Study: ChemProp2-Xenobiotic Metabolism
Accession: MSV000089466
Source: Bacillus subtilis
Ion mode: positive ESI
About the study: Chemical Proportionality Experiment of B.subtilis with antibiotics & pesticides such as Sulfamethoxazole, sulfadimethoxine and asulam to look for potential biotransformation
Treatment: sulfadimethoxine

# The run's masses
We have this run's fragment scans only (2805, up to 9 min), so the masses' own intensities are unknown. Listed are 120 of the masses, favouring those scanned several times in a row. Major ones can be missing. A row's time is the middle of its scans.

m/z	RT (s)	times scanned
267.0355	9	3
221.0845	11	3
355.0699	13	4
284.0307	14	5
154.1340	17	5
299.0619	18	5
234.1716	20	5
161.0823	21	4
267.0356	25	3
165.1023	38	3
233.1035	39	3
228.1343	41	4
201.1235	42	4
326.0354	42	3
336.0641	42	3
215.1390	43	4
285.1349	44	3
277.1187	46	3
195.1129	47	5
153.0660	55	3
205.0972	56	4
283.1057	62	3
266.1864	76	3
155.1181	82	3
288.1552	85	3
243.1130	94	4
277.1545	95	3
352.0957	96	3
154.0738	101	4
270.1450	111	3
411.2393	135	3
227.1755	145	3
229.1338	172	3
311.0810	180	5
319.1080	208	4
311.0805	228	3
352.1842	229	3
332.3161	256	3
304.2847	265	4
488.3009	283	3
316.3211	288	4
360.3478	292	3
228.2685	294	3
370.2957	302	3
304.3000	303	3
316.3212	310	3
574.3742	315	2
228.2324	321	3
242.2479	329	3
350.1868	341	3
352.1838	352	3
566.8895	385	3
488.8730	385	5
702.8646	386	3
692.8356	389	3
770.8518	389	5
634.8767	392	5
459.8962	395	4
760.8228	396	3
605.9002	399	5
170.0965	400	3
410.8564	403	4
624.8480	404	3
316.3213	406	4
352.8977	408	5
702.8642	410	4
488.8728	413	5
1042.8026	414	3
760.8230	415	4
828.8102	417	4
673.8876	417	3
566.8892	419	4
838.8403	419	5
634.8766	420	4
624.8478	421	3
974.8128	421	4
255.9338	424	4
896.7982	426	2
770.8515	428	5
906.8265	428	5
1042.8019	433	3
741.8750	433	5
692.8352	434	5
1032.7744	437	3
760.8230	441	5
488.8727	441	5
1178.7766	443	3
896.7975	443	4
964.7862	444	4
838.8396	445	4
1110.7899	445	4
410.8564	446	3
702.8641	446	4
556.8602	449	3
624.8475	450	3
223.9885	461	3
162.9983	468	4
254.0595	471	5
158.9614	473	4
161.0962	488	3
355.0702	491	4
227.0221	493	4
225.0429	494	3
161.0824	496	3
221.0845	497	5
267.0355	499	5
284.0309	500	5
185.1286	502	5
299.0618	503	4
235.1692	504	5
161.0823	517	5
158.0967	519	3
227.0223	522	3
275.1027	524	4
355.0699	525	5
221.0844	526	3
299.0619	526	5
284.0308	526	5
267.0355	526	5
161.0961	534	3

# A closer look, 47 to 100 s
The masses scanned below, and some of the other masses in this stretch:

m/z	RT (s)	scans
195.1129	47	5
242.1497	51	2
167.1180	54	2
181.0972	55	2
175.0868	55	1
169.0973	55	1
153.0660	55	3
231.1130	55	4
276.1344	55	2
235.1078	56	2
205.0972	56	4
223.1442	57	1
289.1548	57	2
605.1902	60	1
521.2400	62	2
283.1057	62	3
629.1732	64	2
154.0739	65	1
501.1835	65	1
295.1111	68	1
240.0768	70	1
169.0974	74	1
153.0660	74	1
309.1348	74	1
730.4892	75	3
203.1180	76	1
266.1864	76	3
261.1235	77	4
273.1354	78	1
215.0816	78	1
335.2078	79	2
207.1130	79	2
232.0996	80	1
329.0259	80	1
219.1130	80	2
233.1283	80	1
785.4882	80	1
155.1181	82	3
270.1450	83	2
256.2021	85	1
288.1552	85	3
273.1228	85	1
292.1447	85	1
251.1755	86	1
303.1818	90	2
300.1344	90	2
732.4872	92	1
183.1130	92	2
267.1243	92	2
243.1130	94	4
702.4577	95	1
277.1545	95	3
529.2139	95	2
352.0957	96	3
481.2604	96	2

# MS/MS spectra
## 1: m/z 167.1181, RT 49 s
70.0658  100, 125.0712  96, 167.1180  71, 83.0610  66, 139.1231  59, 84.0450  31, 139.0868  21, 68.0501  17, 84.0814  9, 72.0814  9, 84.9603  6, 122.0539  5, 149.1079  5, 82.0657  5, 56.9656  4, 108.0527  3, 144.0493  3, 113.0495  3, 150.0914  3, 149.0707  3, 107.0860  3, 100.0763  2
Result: Composition C9H15N2O+; not identified further. Possibly formed in the source. Estimated probability 1.00.
Fragment ions:
- m/z 167.1180 precursor
- m/z 149.1079 C9H13N2+ (loss of H2O)
- m/z 139.1231 C8H15N2+ (loss of CO)
- m/z 139.0868 C7H11N2O+ (loss of C2H4)
- m/z 125.0712 C6H9N2O+ (loss of C3H6)
- m/z 84.0814 C5H10N+ (loss of C4H5NO)
- m/z 84.0450 C4H6NO+ (loss of C5H9N)
- m/z 83.0610 C4H7N2+ (loss of C5H8O)
- m/z 82.0657 C5H8N+ (loss of C4H7NO)
- m/z 72.0814 C4H10N+ (loss of C5H5NO)
- m/z 70.0658 C4H8N+ (loss of C5H7NO)
- m/z 68.0501 C4H6N+ (loss of C5H9NO)

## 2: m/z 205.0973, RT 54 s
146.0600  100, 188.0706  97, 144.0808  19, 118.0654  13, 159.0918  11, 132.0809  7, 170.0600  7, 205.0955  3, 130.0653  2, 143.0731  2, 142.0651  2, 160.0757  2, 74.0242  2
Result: Putatively Tryptophan (C11H12N2O2, [M+H]+): NC(Cc1c[nH]c2ccccc12)C(=O)O The spectrum does not separate it from O=C(O)CNCc1c[nH]c2ccccc12. Class: Organoheterocyclic compounds > Indoles and derivatives.
Fragment ions:
- m/z 205.0955 precursor
- m/z 188.0706 C11H10NO2+ (loss of NH3)
- m/z 170.0600 C11H8NO+ (loss of H2O + NH3)
- m/z 160.0757 C10H10NO+ (loss of CH3NO)
- m/z 159.0918 C10H11N2+ (loss of CH2O2)
- m/z 146.0600 C9H8NO+ (loss of C2H5NO)
- m/z 144.0808 C10H10N+ (loss of CH3NO2)
- m/z 142.0651 C10H8N+ (loss of CH5NO2)
- m/z 132.0809 C9H10N+ (loss of C2H3NO2)
- m/z 130.0653 C9H8N+ (loss of C2H5NO2)
- m/z 118.0654 C8H8N+ (loss of C3H5NO2)
- m/z 74.0242 C2H4NO2+

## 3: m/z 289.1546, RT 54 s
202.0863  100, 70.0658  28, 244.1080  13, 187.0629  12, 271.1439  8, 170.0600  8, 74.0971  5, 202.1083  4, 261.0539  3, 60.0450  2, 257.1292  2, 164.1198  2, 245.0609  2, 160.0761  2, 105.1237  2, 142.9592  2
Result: Formula only (level 4): C16H20N2O3, [M+H]+.
Fragment ions:
- m/z 271.1439 C16H19N2O2+ (loss of H2O)
- m/z 202.0863 C12H12NO2+ (loss of C4H9NO)
- m/z 187.0629 C11H9NO2+•
- m/z 170.0600 C11H8NO+
- m/z 74.0971 C4H12N+
- m/z 70.0658 C4H8N+

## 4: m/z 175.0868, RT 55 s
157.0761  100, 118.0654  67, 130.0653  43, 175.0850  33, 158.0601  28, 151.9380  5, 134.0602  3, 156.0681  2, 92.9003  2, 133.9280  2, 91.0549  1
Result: Likely formula C10H10N2O ([M+H]+, ion C10H11N2O+). Estimated probability 1.00.
Possible structures for C10H10N2O [M+H]+ (probability):
- 2-amino-1-(1H-indol-3-yl)ethanone, NCC(=O)c1c[nH]c2ccccc12 0.33
- other 0.67
Fragment ions:
- m/z 175.0850 precursor
- m/z 158.0601 C10H8NO+ (loss of NH3)
- m/z 157.0761 C10H9N2+ (loss of H2O)
- m/z 130.0653 C9H8N+ (loss of CH3NO)
- m/z 118.0654 C8H8N+ (loss of C2H3NO)

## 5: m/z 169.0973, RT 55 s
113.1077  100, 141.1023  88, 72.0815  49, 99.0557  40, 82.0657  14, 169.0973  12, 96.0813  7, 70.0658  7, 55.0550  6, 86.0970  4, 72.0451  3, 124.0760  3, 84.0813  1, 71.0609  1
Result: Composition C8H13N2O2+; not identified further. Estimated probability 1.00.
Possible structures for C8H12N2O2 [M+H]+ (probability):
- Cyclo-(dehydroAla-l-Val), C=C1NC(=O)C(C(C)C)NC1=O 0.35
- 3-(2-methylpropylidene)piperazine-2,5-dione, CC(C)C=C1NC(=O)CNC1=O 0.05
- Cyclo(-Ala-Pro), CC1N=C(O)C2CCCN2C1=O 0.03
- other 0.57
Fragment ions:
- m/z 169.0973 precursor
- m/z 141.1023 C7H13N2O+ (loss of CO)
- m/z 113.1077 C6H13N2+ (loss of C2O2)
- m/z 99.0557 C4H7N2O+ (loss of C4H6O)
- m/z 96.0813 C6H10N+ (loss of C2H3NO2)
- m/z 86.0970 C5H12N+ (loss of C3HNO2)
- m/z 82.0657 C5H8N+ (loss of C3H5NO2)
- m/z 72.0815 C4H10N+ (loss of C4H3NO2)
- m/z 70.0658 C4H8N+ (loss of C4H5NO2)
- m/z 55.0550 C4H7+

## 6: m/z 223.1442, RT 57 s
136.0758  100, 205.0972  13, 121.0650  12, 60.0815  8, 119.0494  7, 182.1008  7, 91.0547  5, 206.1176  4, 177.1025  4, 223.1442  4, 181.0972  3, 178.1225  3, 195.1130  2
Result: Composition C12H19N2O2+; not identified further. Estimated probability 1.00. Class: Carboxylic acids and derivatives.
Fragment ions:
- m/z 223.1442 precursor
- m/z 206.1176 C12H16NO2+ (loss of NH3)
- m/z 136.0758 C8H10NO+ (loss of C4H9NO)
- m/z 121.0650 C8H9O+
- m/z 119.0494 C8H7O+
- m/z 91.0547 C7H7+
- m/z 60.0815 C3H10N+

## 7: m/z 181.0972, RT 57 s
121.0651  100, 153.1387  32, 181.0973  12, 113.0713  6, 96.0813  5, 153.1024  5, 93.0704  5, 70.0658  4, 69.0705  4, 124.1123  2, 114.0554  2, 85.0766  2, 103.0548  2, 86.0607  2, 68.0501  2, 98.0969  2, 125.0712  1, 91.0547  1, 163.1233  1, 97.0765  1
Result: Composition C9H13N2O2+; not identified further. Estimated probability 1.00.
Fragment ions:
- m/z 181.0973 precursor
- m/z 153.1024 C8H13N2O+ (loss of CO)
- m/z 121.0651 C8H9O+ (loss of CH4N2O)
- m/z 113.0713 C5H9N2O+ (loss of C4H4O)
- m/z 96.0813 C6H10N+ (loss of C3H3NO2)
- m/z 93.0704 C7H9+ (loss of C2H4N2O2)
- m/z 70.0658 C4H8N+

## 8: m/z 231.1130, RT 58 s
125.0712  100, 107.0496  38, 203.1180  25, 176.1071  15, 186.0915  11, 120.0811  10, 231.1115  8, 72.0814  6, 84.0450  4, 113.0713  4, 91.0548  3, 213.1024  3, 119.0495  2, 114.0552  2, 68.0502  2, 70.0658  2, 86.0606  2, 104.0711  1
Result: Composition C13H15N2O2+; not identified further. Possibly formed in the source. Estimated probability 0.99.
Fragment ions:
- m/z 231.1115 precursor
- m/z 203.1180 C12H15N2O+ (loss of CO)
- m/z 186.0915 C12H12NO+ (loss of CH3NO)
- m/z 176.1071 C11H14NO+ (loss of C2HNO)
- m/z 125.0712 C6H9N2O+
- m/z 120.0811 C8H10N+
- m/z 107.0496 C7H7O+
- m/z 84.0450 C4H6NO+
- m/z 72.0814 C4H10N+

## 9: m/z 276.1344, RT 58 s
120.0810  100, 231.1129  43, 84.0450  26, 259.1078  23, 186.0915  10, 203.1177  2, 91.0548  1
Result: Composition C14H18N3O3+; not identified further. Estimated probability 1.00. Class: Carboxylic acids and derivatives.
Fragment ions:
- m/z 259.1078 C14H15N2O3+ (loss of NH3)
- m/z 231.1129 C13H15N2O2+ (loss of CH3NO)
- m/z 186.0915 C12H12NO+ (loss of C2H6N2O2)
- m/z 120.0810 C8H10N+
- m/z 84.0450 C4H6NO+

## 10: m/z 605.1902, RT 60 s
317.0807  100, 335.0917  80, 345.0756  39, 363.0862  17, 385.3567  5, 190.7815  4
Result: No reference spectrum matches. Formula candidates: C33H30N2NaO8+, score 0.21.

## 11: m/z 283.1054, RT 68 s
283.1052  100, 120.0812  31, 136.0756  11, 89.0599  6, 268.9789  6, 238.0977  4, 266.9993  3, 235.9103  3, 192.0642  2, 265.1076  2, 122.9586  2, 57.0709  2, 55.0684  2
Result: cyclo(tyrosyl-prolyl), O=C1NC(Cc2ccc(O)cc2)C(=O)N2CCCC12 or a close isomer (C14H16N2O3, [M+Na]+). Estimated probability 0.93. Class: Carboxylic acids and derivatives. Another ion of the same compound would help confirm this.
Fragment ions:
- m/z 283.1052 precursor
- m/z 192.0642 C8H11NNaO3+ (loss of C6H5N)
- m/z 136.0756 C8H10NO+
- m/z 120.0812 C8H10N+
- m/z 57.0709 C4H9+

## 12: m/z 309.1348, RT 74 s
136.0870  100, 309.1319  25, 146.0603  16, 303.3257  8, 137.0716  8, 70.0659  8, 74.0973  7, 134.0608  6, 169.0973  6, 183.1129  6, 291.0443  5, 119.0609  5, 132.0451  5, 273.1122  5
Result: Likely formula C17H16N4O2 ([M+H]+, ion C17H17N4O2+). Estimated probability 0.74.
Fragment ions:
- m/z 309.1319 precursor
- m/z 146.0603 C9H8NO+
- m/z 137.0716 C7H9N2O+
- m/z 136.0870 C7H10N3+
- m/z 134.0608 C8H8NO+
- m/z 132.0451 C8H6NO+
- m/z 119.0609 C7H7N2+
- m/z 70.0659 C4H8N+

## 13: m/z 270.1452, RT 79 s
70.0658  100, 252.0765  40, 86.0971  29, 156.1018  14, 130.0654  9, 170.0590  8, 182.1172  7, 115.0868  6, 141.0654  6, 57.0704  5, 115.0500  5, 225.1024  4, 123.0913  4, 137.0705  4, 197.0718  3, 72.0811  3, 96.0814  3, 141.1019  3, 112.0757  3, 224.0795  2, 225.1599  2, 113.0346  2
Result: Ion formula probably C12H20N3O4+. Estimated probability 0.51.
Fragment ions:
- m/z 182.1172 C10H16NO2+ (loss of C2H4N2O2)
- m/z 156.1018 C8H14NO2+
- m/z 141.0654 C6H9N2O2+
- m/z 130.0654 C9H8N+
- m/z 115.0868 C5H11N2O+
- m/z 115.0500 C4H7N2O2+
- m/z 86.0971 C5H12N+
- m/z 70.0658 C4H8N+
- m/z 57.0704 C4H9+

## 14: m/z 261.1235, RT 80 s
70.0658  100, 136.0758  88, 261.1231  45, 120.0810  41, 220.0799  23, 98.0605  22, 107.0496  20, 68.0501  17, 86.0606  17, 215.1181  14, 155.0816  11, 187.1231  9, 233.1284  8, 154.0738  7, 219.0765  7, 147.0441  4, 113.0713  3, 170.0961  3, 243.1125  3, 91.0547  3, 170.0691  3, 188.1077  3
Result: [M+H]+ of C14H16N2O3; probably cyclo(tyrosyl-prolyl), O=C1NC(Cc2ccc(O)cc2)C(=O)N2CCCC12 or a near isomer. Estimated probability 0.88. Class: Carboxylic acids and derivatives.
Fragment ions:
- m/z 261.1231 precursor
- m/z 233.1284 C13H17N2O2+ (loss of CO)
- m/z 219.0765 C11H11N2O3+ (loss of C3H6)
- m/z 215.1181 C13H15N2O+ (loss of CH2O2)
- m/z 187.1231 C12H15N2+ (loss of C2H2O3)
- m/z 155.0816 C7H11N2O2+
- m/z 136.0758 C8H10NO+
- m/z 120.0810 C8H10N+
- m/z 107.0496 C7H7O+
- m/z 98.0605 C5H8NO+
- m/z 86.0606 C4H8NO+
- m/z 70.0658 C4H8N+
- m/z 68.0501 C4H6N+

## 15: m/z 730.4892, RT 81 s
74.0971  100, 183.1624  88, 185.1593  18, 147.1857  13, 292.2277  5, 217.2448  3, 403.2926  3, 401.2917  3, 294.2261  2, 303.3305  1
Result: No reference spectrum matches. Formula candidates: C42H68NO9+, score 0.58. If right, neutral C42H67NO9, [M+H]+. If C42H68NO9+: peaks explained: 292.2277 C18H30NO2+, 74.0971 C4H12N+.

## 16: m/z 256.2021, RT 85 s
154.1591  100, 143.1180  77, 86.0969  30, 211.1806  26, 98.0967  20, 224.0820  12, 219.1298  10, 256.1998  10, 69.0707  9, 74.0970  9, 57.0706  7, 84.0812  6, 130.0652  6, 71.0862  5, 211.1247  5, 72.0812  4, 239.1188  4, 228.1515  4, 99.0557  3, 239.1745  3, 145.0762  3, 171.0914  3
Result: Composition C13H26N3O2+; not identified further. Estimated probability 0.93. Class: Carboxylic acids and derivatives.
Fragment ions:
- m/z 256.1998 precursor
- m/z 211.1806 C12H23N2O+ (loss of CH3NO)
- m/z 154.1591 C10H20N+
- m/z 143.1180 C7H15N2O+
- m/z 130.0652 C9H8N+
- m/z 98.0967 C6H12N+
- m/z 86.0969 C5H12N+
- m/z 84.0812 C5H10N+
- m/z 74.0970 C4H12N+
- m/z 72.0812 C4H10N+
- m/z 71.0862 C5H11+
- m/z 69.0707 C5H9+
- m/z 57.0706 C4H9+

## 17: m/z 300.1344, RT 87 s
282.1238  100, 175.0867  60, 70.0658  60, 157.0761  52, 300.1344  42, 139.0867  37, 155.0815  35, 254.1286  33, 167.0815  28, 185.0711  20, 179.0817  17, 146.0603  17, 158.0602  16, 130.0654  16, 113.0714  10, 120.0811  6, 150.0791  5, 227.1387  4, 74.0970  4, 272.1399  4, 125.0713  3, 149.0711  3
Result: [M+H]+ of C16H17N3O3; a weak lead is O=C1C2CC3(O)c4ccccc4NC3N2C(=O)C2CCCN12 or something close to it. Estimated probability 0.53. Class: Indoles and derivatives.
Fragment ions:
- m/z 300.1344 precursor
- m/z 282.1238 C16H16N3O2+ (loss of H2O)
- m/z 254.1286 C15H16N3O+ (loss of CH2O2)
- m/z 185.0711 C11H9N2O+
- m/z 179.0817 C9H11N2O2+
- m/z 175.0867 C10H11N2O+
- m/z 167.0815 C8H11N2O2+
- m/z 158.0602 C10H8NO+
- m/z 157.0761 C10H9N2+
- m/z 155.0815 C7H11N2O2+
- m/z 146.0603 C9H8NO+
- m/z 139.0867 C7H11N2O+
- m/z 130.0654 C9H8N+
- m/z 120.0811 C8H10N+
- m/z 113.0714 C5H9N2O+
- m/z 70.0658 C4H8N+

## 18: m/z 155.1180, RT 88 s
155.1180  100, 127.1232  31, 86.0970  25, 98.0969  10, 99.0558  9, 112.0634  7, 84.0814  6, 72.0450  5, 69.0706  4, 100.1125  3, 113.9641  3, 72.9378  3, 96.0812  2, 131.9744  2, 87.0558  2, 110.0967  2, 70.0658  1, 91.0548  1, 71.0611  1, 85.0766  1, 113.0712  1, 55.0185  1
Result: Likely formula C8H14N2O ([M+H]+, ion C8H15N2O+). Estimated probability 0.75.
Fragment ions:
- m/z 155.1180 precursor
- m/z 127.1232 C7H15N2+ (loss of CO)
- m/z 110.0967 C7H12N+ (loss of CH3NO)
- m/z 100.1125 C6H14N+ (loss of C2HNO)
- m/z 99.0558 C4H7N2O+ (loss of C4H8)
- m/z 98.0969 C6H12N+ (loss of C2H3NO)
- m/z 96.0812 C6H10N+ (loss of C2H5NO)
- m/z 91.0548 C7H7+
- m/z 87.0558 C3H7N2O+ (loss of C5H8)
- m/z 86.0970 C5H12N+ (loss of C3H3NO)
- m/z 85.0766 C4H9N2+ (loss of C4H6O)
- m/z 84.0814 C5H10N+ (loss of C3H5NO)
- m/z 72.0450 C3H6NO+ (loss of C5H9N)
- m/z 71.0611 C3H7N2+ (loss of C5H8O)
- m/z 70.0658 C4H8N+ (loss of C4H7NO)
- m/z 69.0706 C5H9+ (loss of C3H6N2O)

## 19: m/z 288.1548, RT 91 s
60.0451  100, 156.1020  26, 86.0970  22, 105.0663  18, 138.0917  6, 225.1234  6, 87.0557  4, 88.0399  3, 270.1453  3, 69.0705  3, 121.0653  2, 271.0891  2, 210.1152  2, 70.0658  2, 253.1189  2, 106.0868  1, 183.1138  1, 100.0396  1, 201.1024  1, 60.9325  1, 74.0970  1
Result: Ion formula probably C12H22N3O5+. Another ion of the same compound would help confirm this. Estimated probability 0.67.
Fragment ions:
- m/z 225.1234 C11H17N2O3+ (loss of CH5NO2)
- m/z 156.1020 C8H14NO2+
- m/z 138.0917 C8H12NO+
- m/z 105.0663 C3H9N2O2+
- m/z 86.0970 C5H12N+
- m/z 60.0451 C2H6NO+

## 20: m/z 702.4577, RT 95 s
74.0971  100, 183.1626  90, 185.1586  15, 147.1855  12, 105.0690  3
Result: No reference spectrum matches. Formula candidates: C40H64NO9+, score 0.48. Small ions: 74.0971 C4H12N+.

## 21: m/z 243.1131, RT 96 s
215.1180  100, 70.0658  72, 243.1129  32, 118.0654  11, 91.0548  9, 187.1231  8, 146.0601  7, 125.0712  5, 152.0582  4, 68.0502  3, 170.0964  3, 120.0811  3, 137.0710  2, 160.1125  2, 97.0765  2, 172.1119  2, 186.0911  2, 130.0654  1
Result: Likely formula C14H14N2O2 ([M+H]+, ion C14H15N2O2+). Estimated probability 0.81.
Possible structures (probability):
- O=C1NC(=Cc2ccccc2)C(=O)N2CCCC12 as [M+H]+ 0.29
- O=C1NC(C(O)c2ccccc2)C(=O)N2CCCC12 as [M+H-H2O]+ 0.04
- other 0.67
Fragment ions:
- m/z 243.1129 precursor
- m/z 215.1180 C13H15N2O+ (loss of CO)
- m/z 187.1231 C12H15N2+ (loss of C2O2)
- m/z 146.0601 C9H8NO+ (loss of C5H7NO)
- m/z 125.0712 C6H9N2O+
- m/z 118.0654 C8H8N+
- m/z 91.0548 C7H7+
- m/z 70.0658 C4H8N+

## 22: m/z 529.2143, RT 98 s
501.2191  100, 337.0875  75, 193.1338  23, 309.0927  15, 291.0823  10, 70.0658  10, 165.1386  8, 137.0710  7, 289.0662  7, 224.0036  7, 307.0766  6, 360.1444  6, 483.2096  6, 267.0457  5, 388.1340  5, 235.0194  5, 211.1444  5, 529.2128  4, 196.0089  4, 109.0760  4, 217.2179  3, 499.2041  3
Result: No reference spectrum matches. Formula: undetermined. Mass differences fit CO to 501.2191. Small ions: 165.1386 C10H17N2+, 137.0710 C7H9N2O+.

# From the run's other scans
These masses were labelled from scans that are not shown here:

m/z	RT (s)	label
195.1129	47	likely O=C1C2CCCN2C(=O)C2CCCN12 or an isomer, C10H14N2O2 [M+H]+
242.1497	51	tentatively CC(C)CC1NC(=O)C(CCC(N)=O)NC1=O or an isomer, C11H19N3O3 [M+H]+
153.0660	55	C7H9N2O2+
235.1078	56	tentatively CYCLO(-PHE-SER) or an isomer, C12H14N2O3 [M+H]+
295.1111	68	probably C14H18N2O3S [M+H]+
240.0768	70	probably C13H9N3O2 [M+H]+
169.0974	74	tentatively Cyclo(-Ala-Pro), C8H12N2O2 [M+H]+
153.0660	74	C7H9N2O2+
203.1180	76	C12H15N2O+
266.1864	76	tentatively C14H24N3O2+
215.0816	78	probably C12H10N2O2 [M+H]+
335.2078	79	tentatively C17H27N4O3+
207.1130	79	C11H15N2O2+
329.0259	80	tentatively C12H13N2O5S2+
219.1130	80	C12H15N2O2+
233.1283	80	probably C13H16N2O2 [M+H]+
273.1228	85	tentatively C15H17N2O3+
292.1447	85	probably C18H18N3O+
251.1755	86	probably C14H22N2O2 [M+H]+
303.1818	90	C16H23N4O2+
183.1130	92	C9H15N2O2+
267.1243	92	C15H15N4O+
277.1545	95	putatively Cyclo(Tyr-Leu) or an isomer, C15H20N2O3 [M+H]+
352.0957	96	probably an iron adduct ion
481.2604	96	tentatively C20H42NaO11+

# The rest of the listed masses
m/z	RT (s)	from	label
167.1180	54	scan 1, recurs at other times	C9H15N2O+ (perhaps background, or a peak's tail)
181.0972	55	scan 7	C9H13N2O2+
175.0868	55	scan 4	probably C10H10N2O [M+H]+
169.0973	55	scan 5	C8H13N2O2+
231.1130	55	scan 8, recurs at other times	C13H15N2O2+ (perhaps background, or a peak's tail)
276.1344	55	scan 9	C14H18N3O3+
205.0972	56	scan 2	putatively Tryptophan or an isomer, C11H12N2O2 [M+H]+
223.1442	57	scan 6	C12H19N2O2+
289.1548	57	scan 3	probably C16H20N2O3 [M+H]+
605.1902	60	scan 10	unknown
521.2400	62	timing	probably [2M+H]+ of the molecule that gives 283.1057 (likely cyclo(tyrosyl-prolyl) or an isomer)
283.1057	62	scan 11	likely cyclo(tyrosyl-prolyl) or an isomer, C14H16N2O3 [M+Na]+
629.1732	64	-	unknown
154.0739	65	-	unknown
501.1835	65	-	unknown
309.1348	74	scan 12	probably C17H16N4O2 [M+H]+
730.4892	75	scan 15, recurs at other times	unknown (perhaps background, or a peak's tail)
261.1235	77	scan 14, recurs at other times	likely cyclo(tyrosyl-prolyl) or an isomer, C14H16N2O3 [M+H]+ (perhaps background, or a peak's tail)
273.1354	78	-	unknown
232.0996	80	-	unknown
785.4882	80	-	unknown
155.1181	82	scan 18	probably C8H14N2O [M+H]+
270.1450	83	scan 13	tentatively C12H20N3O4+
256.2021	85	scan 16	C13H26N3O2+
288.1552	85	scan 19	tentatively C12H22N3O5+
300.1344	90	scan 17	tentatively O=C1C2CC3(O)c4ccccc4NC3N2C(=O)C2CCCN12 or an isomer, C16H17N3O3 [M+H]+
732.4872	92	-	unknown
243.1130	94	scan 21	probably C14H14N2O2 [M+H]+
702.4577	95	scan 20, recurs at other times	unknown (perhaps background, or a peak's tail)
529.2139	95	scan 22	unknown

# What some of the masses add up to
- At 62 s, 2 masses probably come from one molecule, likely cyclo(tyrosyl-prolyl) or an isomer (C14H16N2O3): 283.1057 [M+Na]+ and 521.2400 [2M+H]+.